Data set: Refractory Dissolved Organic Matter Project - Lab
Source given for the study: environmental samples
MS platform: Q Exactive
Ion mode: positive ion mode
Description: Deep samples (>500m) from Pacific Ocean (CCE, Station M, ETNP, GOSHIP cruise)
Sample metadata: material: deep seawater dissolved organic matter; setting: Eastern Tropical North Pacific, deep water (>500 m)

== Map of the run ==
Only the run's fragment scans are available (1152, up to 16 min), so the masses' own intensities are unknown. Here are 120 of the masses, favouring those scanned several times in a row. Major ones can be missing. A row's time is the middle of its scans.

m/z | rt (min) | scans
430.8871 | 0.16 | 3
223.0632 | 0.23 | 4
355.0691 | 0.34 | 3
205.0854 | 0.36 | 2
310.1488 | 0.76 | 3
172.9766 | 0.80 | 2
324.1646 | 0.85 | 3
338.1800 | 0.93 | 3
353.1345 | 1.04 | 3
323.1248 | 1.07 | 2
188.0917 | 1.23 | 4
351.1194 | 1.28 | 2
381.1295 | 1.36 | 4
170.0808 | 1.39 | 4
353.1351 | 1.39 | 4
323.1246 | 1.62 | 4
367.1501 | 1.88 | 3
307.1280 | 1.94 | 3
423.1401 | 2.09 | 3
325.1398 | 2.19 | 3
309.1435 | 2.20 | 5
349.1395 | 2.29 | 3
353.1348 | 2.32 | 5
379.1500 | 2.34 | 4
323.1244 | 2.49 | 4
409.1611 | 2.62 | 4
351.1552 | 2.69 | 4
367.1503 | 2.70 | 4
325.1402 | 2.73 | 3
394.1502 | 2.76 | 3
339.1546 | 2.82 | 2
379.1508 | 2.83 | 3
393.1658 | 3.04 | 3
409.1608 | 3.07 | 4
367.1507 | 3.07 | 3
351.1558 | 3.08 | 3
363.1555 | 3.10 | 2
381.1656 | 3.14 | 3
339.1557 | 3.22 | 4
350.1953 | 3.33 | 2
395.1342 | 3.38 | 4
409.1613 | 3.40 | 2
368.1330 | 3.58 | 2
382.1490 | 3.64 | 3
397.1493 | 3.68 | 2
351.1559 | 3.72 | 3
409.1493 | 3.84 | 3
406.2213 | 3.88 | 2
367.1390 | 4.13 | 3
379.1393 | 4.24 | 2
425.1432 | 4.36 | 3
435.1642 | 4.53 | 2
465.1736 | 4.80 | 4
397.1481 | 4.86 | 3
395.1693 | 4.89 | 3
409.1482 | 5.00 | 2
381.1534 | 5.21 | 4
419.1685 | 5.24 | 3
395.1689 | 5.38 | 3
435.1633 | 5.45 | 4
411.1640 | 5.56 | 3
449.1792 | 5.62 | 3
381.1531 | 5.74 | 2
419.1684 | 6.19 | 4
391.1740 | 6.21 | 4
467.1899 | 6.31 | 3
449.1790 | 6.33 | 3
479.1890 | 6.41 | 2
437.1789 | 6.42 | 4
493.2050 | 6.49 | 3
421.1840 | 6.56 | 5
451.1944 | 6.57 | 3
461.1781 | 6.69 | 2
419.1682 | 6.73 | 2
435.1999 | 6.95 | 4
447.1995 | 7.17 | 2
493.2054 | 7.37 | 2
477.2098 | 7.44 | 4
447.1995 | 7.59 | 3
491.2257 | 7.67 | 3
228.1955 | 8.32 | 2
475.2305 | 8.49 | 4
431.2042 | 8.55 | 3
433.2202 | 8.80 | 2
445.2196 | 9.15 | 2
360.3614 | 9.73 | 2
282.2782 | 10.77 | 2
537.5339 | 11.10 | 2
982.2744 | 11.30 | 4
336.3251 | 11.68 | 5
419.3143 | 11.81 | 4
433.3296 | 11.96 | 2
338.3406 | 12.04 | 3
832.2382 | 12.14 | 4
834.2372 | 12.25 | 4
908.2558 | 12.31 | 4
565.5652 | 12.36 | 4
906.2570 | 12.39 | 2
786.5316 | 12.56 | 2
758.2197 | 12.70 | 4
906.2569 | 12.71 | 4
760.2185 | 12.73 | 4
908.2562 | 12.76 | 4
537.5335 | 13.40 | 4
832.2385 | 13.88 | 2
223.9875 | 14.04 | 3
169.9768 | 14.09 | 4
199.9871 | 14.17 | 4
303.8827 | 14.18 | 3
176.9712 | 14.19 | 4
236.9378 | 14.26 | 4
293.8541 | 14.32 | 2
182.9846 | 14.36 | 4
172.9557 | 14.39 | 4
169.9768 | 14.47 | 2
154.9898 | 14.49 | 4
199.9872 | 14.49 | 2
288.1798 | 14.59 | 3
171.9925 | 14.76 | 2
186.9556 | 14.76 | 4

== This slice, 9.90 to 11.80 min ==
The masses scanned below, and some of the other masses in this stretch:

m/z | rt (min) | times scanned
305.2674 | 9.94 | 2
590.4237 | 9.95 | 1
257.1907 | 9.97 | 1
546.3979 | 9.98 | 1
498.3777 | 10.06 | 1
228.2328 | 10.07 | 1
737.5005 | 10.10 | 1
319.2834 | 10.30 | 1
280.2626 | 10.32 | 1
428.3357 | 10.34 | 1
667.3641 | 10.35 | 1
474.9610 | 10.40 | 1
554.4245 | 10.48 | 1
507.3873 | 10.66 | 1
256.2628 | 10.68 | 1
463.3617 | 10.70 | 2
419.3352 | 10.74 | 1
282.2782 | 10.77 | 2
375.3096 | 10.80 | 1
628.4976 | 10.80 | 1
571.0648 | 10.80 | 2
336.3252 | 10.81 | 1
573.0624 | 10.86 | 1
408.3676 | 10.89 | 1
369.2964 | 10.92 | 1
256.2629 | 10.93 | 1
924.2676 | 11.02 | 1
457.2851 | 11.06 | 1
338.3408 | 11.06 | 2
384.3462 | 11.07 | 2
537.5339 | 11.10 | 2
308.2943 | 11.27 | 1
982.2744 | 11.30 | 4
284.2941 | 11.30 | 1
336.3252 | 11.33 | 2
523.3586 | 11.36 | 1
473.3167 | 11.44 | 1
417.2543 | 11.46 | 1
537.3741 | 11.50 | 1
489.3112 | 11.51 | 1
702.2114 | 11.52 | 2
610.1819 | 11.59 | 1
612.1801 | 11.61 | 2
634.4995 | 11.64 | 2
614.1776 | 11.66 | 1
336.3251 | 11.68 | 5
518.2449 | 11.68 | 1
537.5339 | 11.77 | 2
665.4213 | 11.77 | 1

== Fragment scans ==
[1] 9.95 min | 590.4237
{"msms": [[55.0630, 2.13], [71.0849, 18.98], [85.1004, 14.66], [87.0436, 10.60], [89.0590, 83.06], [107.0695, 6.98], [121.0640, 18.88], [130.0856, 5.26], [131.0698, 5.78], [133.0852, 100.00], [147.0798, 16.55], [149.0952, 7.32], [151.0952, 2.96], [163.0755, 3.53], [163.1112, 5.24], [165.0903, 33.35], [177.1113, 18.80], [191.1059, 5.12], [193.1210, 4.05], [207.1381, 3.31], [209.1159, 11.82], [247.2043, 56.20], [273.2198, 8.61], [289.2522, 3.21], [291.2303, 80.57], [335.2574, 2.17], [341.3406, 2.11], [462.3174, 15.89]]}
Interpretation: Tentatively CCCCCCCCCc1ccc(OCCOCCOCCOCCOCCOCCOCCOCCO)cc1 or a related isomer (C31H56O9, [M+NH4]+). Confidence 0.52.
Structure candidates for C31H56O9 [M+NH4]+, most likely first:
  CCCCCCCCCc1ccc(OCCOCCOCCOCCOCCOCCOCCOCCO)cc1, p=30%
  CCCCCCC(C)(C)c1ccc(OCCOCCOCCOCCOCCOCCOCCOCCO)cc1, p=20%
  none of these, p=50%
Peaks:
  71.0849 C5H11+
  85.1004 C6H13+
  87.0436 C4H7O2+
  107.0695 C4H11O3+
  121.0640 C8H9O+
  131.0698 C6H11O3+
  147.0798 C10H11O+
  149.0952 C10H13O+
  163.1112 C11H15O+
  165.0903 C10H13O2+
  191.1059 C12H15O2+
  193.1210 C12H17O2+
  209.1159 C12H17O3+
  247.2043 C17H27O+
  273.2198 C19H29O+
  291.2303 C19H31O2+

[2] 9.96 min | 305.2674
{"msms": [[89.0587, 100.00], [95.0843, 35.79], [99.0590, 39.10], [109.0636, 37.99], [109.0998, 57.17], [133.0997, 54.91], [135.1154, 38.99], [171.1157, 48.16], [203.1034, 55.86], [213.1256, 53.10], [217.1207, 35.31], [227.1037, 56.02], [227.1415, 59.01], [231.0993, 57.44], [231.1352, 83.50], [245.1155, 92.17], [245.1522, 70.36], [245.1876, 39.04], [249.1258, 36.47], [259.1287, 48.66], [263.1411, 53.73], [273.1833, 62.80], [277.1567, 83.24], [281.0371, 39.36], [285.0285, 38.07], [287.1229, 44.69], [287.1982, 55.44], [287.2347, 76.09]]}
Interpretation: The ion is C17H37O4+. A better scan would help confirm this.

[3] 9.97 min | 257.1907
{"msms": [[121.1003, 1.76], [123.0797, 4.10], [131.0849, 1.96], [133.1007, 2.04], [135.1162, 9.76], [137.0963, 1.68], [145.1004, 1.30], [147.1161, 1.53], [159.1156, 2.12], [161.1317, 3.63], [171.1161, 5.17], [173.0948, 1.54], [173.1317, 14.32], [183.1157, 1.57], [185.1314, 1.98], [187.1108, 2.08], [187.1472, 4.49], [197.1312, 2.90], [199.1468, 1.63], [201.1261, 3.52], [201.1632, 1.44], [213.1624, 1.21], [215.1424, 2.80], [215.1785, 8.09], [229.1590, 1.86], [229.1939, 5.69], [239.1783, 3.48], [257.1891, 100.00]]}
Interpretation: The ion is C18H25O+. Confidence 1.00.
Peaks:
  121.1003 C9H13+
  123.0797 C8H11O+
  131.0849 C10H11+
  133.1007 C10H13+
  135.1162 C10H15+
  137.0963 C9H13O+
  145.1004 C11H13+
  147.1161 C11H15+
  159.1156 C12H15+ (C6H10O lost)
  161.1317 C12H17+ (C6H8O lost)
  171.1161 C13H15+ (C5H10O lost)
  173.0948 C12H13O+ (C6H12 lost)
  173.1317 C13H17+ (C5H8O lost)
  183.1157 C14H15+ (C4H10O lost)
  185.1314 C14H17+ (C4H8O lost)
  187.1108 C13H15O+ (C5H10 lost)
  187.1472 C14H19+ (C4H6O lost)
  197.1312 C15H17+ (C3H8O lost)
  199.1468 C15H19+ (C3H6O lost)
  201.1261 C14H17O+ (C4H8 lost)
  201.1632 C15H21+ (C3H4O lost)
  213.1624 C16H21+ (C2H4O lost)
  215.1424 C15H19O+ (C3H6 lost)
  215.1785 C16H23+ (C2H2O lost)
  229.1939 C17H25+ (CO lost)
  239.1783 C18H23+ (H2O lost)
  257.1891 C18H25O+ (precursor)

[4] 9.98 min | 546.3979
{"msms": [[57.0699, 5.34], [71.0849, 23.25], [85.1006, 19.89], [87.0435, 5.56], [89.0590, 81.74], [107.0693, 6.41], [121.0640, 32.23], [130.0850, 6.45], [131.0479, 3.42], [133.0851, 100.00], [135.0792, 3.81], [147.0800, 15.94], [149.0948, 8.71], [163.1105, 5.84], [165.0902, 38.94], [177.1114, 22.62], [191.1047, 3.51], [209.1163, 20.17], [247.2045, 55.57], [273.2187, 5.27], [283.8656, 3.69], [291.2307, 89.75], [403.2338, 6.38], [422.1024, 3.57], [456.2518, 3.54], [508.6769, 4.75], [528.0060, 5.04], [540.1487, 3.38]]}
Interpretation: Tentatively CCCCCCCCCc1ccc(OCCOCCOCCOCCOCCOCCOCCO)cc1 or a related isomer (C29H52O8, [M+NH4]+). Confidence 0.52.
Structure candidates for C29H52O8 [M+NH4]+, most likely first:
  CCCCCCCCCc1ccc(OCCOCCOCCOCCOCCOCCOCCO)cc1, p=21%
  CCCCCCC(C)(C)c1ccc(OCCOCCOCCOCCOCCOCCOCCO)cc1, p=18%
  none of these, p=61%
Peaks:
  57.0699 C4H9+
  71.0849 C5H11+
  85.1006 C6H13+
  87.0435 C4H7O2+
  107.0693 C4H11O3+
  121.0640 C8H9O+
  147.0800 C10H11O+
  149.0948 C10H13O+
  163.1105 C11H15O+
  165.0902 C10H13O2+
  209.1163 C12H17O3+
  247.2045 C17H27O+
  291.2307 C19H31O2+

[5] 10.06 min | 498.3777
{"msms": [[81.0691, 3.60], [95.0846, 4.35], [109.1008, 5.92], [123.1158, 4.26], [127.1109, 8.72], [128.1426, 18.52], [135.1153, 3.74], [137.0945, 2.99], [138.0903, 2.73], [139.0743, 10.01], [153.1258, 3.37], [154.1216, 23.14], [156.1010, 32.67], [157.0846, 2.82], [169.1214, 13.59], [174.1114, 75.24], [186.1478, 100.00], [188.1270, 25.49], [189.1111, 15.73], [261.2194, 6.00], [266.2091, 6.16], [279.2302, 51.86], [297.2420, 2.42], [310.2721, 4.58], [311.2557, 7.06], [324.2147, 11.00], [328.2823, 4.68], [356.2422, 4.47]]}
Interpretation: Ion C28H52NO6+, likely [M+H]+ of C28H51NO6; structure open. Confidence 0.84.
Peaks:
  95.0846 C7H11+
  109.1008 C8H13+
  123.1158 C9H15+
  127.1109 C8H15O+
  128.1426 C8H18N+
  139.0743 C8H11O2+
  154.1216 C9H16NO+
  156.1010 C8H14NO2+
  169.1214 C10H17O2+
  174.1114 C8H16NO3+
  186.1478 C10H20NO2+
  188.1270 C9H18NO3+
  189.1111 C9H17O4+
  261.2194 C18H29O+
  279.2302 C18H31O2+
  310.2721 C19H36NO2+
  311.2557 C19H35O3+
  324.2147 C18H30NO4+
  328.2823 C19H38NO3+
  356.2422 C19H34NO5+

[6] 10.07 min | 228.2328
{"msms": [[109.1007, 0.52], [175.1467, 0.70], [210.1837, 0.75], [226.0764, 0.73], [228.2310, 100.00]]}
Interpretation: Tentative composition C14H30NO+. A better scan would help confirm this.

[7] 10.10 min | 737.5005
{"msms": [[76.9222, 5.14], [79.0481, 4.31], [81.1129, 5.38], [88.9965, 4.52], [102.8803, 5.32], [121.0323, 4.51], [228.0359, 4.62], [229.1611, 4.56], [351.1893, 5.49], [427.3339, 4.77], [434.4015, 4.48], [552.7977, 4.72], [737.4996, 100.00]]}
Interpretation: Tentative composition C36H74NaO13+. Another ion of the same compound would help confirm this.

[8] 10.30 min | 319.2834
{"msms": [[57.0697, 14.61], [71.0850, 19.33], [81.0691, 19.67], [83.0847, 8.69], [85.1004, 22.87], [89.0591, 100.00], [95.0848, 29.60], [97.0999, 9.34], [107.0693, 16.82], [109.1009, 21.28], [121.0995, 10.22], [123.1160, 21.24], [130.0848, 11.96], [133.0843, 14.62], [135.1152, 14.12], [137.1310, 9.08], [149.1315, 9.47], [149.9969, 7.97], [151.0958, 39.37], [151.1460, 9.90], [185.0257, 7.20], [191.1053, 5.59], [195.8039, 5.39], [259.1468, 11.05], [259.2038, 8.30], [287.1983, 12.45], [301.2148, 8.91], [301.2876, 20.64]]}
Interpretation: Ion C18H39O4+, likely [M+H]+ of C18H38O4; structure open. Confidence 0.94.
Structure candidates for C18H38O4 [M+H]+, most likely first:
  Triethylene Glycol Monododecyl Ether, CCCCCCCCCCCCOCCOCCOCCO, p=20%
  none of these, p=80%
Peaks:
  57.0697 C4H9+
  71.0850 C5H11+
  81.0691 C6H9+
  83.0847 C6H11+
  85.1004 C6H13+
  95.0848 C7H11+
  97.0999 C7H13+
  107.0693 C4H11O3+
  109.1009 C8H13+
  123.1160 C9H15+
  137.1310 C10H17+
  149.1315 C11H17+
  151.0958 C6H15O4+

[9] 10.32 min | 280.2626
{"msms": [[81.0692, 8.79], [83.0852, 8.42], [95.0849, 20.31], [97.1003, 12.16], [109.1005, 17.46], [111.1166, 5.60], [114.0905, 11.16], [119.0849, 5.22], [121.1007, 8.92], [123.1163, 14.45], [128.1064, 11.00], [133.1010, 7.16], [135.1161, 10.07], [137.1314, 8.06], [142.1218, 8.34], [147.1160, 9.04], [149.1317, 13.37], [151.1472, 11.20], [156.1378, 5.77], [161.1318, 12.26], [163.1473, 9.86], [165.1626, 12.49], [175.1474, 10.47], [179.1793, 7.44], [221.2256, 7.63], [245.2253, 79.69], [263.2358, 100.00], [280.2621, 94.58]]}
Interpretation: Probably FA 18:2 amide, C18H33NO, as [M+H]+. Confidence 0.81.
Peaks:
  81.0692 C6H9+
  83.0852 C6H11+
  95.0849 C7H11+
  97.1003 C7H13+
  109.1005 C8H13+
  111.1166 C8H15+
  114.0905 C6H12NO+
  119.0849 C9H11+
  121.1007 C9H13+
  123.1163 C9H15+
  128.1064 C7H14NO+
  133.1010 C10H13+
  135.1161 C10H15+
  137.1314 C10H17+
  142.1218 C8H16NO+
  147.1160 C11H15+
  149.1317 C11H17+
  151.1472 C11H19+
  156.1378 C9H18NO+
  163.1473 C12H19+
  165.1626 C12H21+
  179.1793 C13H23+
  221.2256 C16H29+ (C2H5NO lost)
  245.2253 C18H29+ (H2O + NH3 lost)
  263.2358 C18H31O+ (NH3 lost)
  280.2621 C18H34NO+ (precursor)

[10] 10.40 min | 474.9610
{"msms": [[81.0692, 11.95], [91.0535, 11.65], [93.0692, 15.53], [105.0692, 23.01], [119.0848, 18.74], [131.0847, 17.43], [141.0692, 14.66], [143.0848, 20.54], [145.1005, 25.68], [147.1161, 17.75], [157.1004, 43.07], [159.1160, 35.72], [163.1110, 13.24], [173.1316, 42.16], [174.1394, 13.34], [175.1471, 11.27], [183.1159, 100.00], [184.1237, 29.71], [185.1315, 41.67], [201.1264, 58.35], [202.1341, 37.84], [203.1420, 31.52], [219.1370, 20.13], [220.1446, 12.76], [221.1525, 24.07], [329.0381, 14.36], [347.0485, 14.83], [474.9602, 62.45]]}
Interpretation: Low-mass fragments fit 173.1316 C13H17+, 163.1110 C11H15O+, 159.1160 C12H15+, 157.1004 C12H13+, 147.1161 C11H15+, 145.1005 C11H13+, 143.0848 C11H11+, 141.0692 C11H9+, 131.0847 C10H11+, 119.0848 C9H11+, 105.0692 C8H9+, 93.0692 C7H9+, 91.0535 C7H7+, 81.0692 C6H9+. No confident formula. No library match.

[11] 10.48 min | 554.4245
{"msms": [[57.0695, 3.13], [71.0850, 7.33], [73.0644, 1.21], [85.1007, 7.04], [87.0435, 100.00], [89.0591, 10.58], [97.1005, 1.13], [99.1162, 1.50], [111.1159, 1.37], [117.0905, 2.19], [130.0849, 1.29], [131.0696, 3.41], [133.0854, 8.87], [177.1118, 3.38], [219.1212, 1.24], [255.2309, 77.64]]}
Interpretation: Ion C28H60NO9+, likely [M+NH4]+ of C28H56O9; structure open. Confidence 0.95.
Structure candidates for C28H56O9 [M+NH4]+, most likely first:
  CCCCCCCCCCCCOCCOCCOCCOCCOCCOCCOCCOC(C)=O, p=51%
  none of these, p=49%
Peaks:
  71.0850 C5H11+
  85.1007 C6H13+
  87.0435 C4H7O2+
  89.0591 C4H9O2+
  133.0854 C6H13O3+
  255.2309 C16H31O2+

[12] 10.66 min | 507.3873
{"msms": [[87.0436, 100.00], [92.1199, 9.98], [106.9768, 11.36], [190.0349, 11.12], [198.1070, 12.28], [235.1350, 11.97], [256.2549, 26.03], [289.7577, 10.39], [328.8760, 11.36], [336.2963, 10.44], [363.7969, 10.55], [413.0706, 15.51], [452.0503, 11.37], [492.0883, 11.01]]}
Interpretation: The ion is C27H55O8+. A better scan would help confirm this.

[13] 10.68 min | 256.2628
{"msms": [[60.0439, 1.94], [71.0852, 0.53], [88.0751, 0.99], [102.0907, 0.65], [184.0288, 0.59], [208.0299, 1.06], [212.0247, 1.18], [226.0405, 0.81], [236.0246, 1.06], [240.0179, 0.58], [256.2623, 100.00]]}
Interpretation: The ion is C16H34NO+. A better scan would help confirm this.

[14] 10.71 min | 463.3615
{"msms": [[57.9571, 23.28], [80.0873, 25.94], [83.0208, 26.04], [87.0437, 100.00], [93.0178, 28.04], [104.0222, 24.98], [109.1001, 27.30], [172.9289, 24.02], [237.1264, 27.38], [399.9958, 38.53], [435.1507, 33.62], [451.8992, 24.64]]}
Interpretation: Tentative composition C25H51O7+. A better scan would help confirm this.

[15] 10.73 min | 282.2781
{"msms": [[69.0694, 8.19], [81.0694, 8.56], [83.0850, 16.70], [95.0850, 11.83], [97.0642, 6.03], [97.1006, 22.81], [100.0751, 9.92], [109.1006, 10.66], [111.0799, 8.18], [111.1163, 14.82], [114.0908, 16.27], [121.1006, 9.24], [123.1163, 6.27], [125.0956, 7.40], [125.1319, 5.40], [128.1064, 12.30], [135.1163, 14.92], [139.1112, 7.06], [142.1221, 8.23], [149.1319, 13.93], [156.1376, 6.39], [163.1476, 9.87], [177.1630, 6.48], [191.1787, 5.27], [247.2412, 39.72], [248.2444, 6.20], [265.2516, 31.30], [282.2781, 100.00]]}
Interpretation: Tentatively the lipid FA 18:1 amide (C18H35NO, [M+H]+). Confidence 0.51.
Peaks:
  69.0694 C5H9+
  81.0694 C6H9+
  83.0850 C6H11+
  95.0850 C7H11+
  97.0642 C6H9O+
  97.1006 C7H13+
  100.0751 C5H10NO+
  109.1006 C8H13+
  111.0799 C7H11O+
  111.1163 C8H15+
  114.0908 C6H12NO+
  121.1006 C9H13+
  123.1163 C9H15+
  125.0956 C8H13O+
  125.1319 C9H17+
  128.1064 C7H14NO+
  135.1163 C10H15+
  139.1112 C9H15O+
  142.1221 C8H16NO+
  149.1319 C11H17+
  156.1376 C9H18NO+
  247.2412 C18H31+ (H2O + NH3 lost)
  265.2516 C18H33O+ (NH3 lost)
  282.2781 C18H36NO+ (precursor)

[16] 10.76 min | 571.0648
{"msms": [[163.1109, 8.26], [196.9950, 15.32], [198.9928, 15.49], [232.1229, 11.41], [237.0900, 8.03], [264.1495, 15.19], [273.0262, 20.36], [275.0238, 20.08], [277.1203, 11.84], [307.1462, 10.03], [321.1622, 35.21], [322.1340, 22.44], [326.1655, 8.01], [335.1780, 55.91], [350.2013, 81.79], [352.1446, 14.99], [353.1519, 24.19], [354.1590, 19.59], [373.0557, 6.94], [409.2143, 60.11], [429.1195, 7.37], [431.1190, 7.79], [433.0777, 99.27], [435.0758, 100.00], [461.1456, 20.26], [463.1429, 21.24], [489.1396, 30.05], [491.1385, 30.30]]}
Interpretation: Low-mass fragments fit 163.1109 C11H15O+. No confident formula. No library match.

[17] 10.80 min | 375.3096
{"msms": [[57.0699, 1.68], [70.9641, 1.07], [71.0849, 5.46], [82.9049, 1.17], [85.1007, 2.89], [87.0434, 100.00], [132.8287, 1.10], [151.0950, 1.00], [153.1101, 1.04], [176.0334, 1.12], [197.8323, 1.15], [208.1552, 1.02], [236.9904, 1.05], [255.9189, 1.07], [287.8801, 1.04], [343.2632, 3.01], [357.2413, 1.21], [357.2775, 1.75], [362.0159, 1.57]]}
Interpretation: Tentative composition C21H43O5+. Another ion of the same compound would help confirm this. Confidence 0.75.
Peaks:
  71.0849 C5H11+
  87.0434 C4H7O2+

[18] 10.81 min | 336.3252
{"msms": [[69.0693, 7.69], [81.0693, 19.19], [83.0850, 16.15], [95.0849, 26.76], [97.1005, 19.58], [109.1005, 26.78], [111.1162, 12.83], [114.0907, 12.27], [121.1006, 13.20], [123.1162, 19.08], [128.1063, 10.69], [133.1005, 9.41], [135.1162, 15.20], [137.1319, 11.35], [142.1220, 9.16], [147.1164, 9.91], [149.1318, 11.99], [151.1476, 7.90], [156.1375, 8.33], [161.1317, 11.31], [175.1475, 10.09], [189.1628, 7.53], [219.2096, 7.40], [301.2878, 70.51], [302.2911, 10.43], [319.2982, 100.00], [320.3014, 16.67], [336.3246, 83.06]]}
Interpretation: Tentatively the lipid FA 22:2 amide (C22H41NO, [M+H]+). Confidence 0.62.
Peaks:
  69.0693 C5H9+
  81.0693 C6H9+
  83.0850 C6H11+
  95.0849 C7H11+
  97.1005 C7H13+
  109.1005 C8H13+
  111.1162 C8H15+
  114.0907 C6H12NO+
  121.1006 C9H13+
  123.1162 C9H15+
  128.1063 C7H14NO+
  133.1005 C10H13+
  135.1162 C10H15+
  137.1319 C10H17+
  142.1220 C8H16NO+
  147.1164 C11H15+
  149.1318 C11H17+
  151.1476 C11H19+
  156.1375 C9H18NO+
  161.1317 C12H17+
  175.1475 C13H19+
  219.2096 C16H27+
  301.2878 C22H37+ (H2O + NH3 lost)
  319.2982 C22H39O+ (NH3 lost)
  336.3246 C22H42NO+ (precursor)

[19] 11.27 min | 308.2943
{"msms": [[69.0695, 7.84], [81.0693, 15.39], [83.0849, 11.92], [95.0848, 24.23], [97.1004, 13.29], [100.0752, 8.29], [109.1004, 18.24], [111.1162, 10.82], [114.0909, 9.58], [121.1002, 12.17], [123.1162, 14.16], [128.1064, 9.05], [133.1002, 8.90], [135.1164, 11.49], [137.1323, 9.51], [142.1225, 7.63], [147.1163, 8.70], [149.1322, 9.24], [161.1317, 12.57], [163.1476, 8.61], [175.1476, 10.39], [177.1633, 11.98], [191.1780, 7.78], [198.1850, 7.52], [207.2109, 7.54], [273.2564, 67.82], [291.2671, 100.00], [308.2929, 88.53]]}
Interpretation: The ion is C20H38NO+. Confidence 0.99.
Peaks:
  69.0695 C5H9+
  81.0693 C6H9+
  83.0849 C6H11+
  95.0848 C7H11+
  97.1004 C7H13+
  100.0752 C5H10NO+
  109.1004 C8H13+
  111.1162 C8H15+
  114.0909 C6H12NO+
  121.1002 C9H13+
  123.1162 C9H15+
  128.1064 C7H14NO+
  133.1002 C10H13+
  135.1164 C10H15+
  137.1323 C10H17+
  142.1225 C8H16NO+
  147.1163 C11H15+
  149.1322 C11H17+
  161.1317 C12H17+
  163.1476 C12H19+
  177.1633 C13H21+
  191.1780 C14H23+
  198.1850 C12H24NO+
  273.2564 C20H33+ (H2O + NH3 lost)
  291.2671 C20H35O+ (NH3 lost)
  308.2929 C20H38NO+ (precursor)

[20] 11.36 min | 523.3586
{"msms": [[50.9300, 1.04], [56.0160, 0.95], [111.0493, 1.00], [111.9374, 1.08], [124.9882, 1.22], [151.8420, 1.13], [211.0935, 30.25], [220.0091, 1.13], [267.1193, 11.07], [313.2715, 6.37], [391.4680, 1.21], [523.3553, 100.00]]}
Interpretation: Tentative composition C28H52NaO7+.
Peaks:
  211.0935 C9H16NaO4+
  267.1193 C12H20NaO5+
  313.2715 C19H37O3+
  523.3553 C28H52NaO7+ (precursor)

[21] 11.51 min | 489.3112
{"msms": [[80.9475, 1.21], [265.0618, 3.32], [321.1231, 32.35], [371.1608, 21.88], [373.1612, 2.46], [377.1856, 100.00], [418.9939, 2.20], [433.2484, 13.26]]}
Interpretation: Ion C29H46O4P+, likely [M+H]+ of C29H45O4P; structure open. Confidence 0.91.
Structure candidates for C29H45O4P [M+H]+, most likely first:
  bis(2,4-ditert-butylphenyl) methyl phosphate, COP(=O)(Oc1ccc(C(C)(C)C)cc1C(C)(C)C)Oc1ccc(C(C)(C)C)cc1C(C)(C)C, p=37%
  none of these, p=63%
Peaks:
  321.1231 C17H22O4P+
  377.1856 C21H30O4P+
  433.2484 C25H38O4P+ (C4H8 lost)

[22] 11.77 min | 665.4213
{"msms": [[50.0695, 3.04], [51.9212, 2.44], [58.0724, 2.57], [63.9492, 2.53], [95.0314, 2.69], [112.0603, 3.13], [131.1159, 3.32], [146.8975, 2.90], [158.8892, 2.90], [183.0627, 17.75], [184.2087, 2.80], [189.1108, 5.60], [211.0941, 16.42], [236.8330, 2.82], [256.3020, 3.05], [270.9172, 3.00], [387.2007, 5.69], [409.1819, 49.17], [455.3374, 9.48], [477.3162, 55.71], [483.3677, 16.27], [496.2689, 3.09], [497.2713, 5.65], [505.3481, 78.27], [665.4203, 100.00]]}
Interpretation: Ion C35H62NaO10+, likely [M+Na]+ of C35H62O10; structure open. Confidence 0.98. Class: Glycerolipids.
Peaks:
  183.0627 C7H12NaO4+
  189.1108 C9H17O4+
  211.0941 C9H16NaO4+
  387.2007 C19H31O8+
  409.1819 C19H30NaO8+
  477.3162 C26H46NaO6+
  483.3677 C28H51O6+
  665.4203 C35H62NaO10+ (precursor)

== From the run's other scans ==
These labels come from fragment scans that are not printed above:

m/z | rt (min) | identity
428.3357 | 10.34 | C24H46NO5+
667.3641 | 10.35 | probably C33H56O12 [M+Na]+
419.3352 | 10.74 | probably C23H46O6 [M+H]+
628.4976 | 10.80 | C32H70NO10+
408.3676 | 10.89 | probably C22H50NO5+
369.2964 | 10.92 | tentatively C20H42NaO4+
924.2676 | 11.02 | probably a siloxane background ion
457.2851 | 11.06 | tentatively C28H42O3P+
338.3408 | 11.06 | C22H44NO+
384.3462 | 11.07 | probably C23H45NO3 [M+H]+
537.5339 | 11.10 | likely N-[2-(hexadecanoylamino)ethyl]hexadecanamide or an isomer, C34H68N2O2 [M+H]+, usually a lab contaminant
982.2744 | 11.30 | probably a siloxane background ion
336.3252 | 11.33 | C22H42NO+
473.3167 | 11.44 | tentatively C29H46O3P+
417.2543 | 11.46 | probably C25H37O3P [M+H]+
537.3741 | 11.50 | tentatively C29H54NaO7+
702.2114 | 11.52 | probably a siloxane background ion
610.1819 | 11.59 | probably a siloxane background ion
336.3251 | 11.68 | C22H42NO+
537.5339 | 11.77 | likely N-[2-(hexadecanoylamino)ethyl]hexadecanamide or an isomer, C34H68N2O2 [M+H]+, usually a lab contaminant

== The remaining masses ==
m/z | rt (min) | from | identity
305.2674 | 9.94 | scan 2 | probably C17H37O4+
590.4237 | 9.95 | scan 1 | tentatively CCCCCCCCCc1ccc(OCCOCCOCCOCCOCCOCCOCCOCCO)cc1 or an isomer, C31H56O9 [M+NH4]+, usually a lab contaminant
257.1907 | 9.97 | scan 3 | C18H25O+
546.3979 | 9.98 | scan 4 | tentatively CCCCCCCCCc1ccc(OCCOCCOCCOCCOCCOCCOCCO)cc1 or an isomer, C29H52O8 [M+NH4]+, usually a lab contaminant
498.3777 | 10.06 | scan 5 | probably C28H51NO6 [M+H]+
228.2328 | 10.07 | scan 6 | tentatively C14H30NO+
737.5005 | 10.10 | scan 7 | tentatively C36H74NaO13+
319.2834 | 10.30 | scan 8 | probably C18H38O4 [M+H]+
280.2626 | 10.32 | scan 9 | likely FA 18:2 amide, C18H33NO [M+H]+
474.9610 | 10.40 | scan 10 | unknown
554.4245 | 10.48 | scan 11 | probably C28H56O9 [M+NH4]+
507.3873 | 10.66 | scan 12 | probably C27H55O8+
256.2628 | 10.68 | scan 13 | probably C16H34NO+
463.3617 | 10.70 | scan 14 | tentatively C25H51O7+
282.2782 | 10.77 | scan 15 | tentatively FA 18:1 amide, C18H35NO [M+H]+, usually a lab contaminant
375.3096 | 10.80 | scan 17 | tentatively C21H43O5+
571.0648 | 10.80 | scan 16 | unknown
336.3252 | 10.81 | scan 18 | tentatively FA 22:2 amide, C22H41NO [M+H]+, usually a lab contaminant
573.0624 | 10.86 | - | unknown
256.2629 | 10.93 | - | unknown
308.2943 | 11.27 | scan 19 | C20H38NO+
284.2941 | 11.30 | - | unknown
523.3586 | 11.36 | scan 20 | tentatively C28H52NaO7+
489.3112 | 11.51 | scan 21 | probably C29H45O4P [M+H]+
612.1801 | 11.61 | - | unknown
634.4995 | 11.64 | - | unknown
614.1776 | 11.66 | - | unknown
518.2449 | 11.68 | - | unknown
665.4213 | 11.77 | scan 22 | probably C35H62O10 [M+Na]+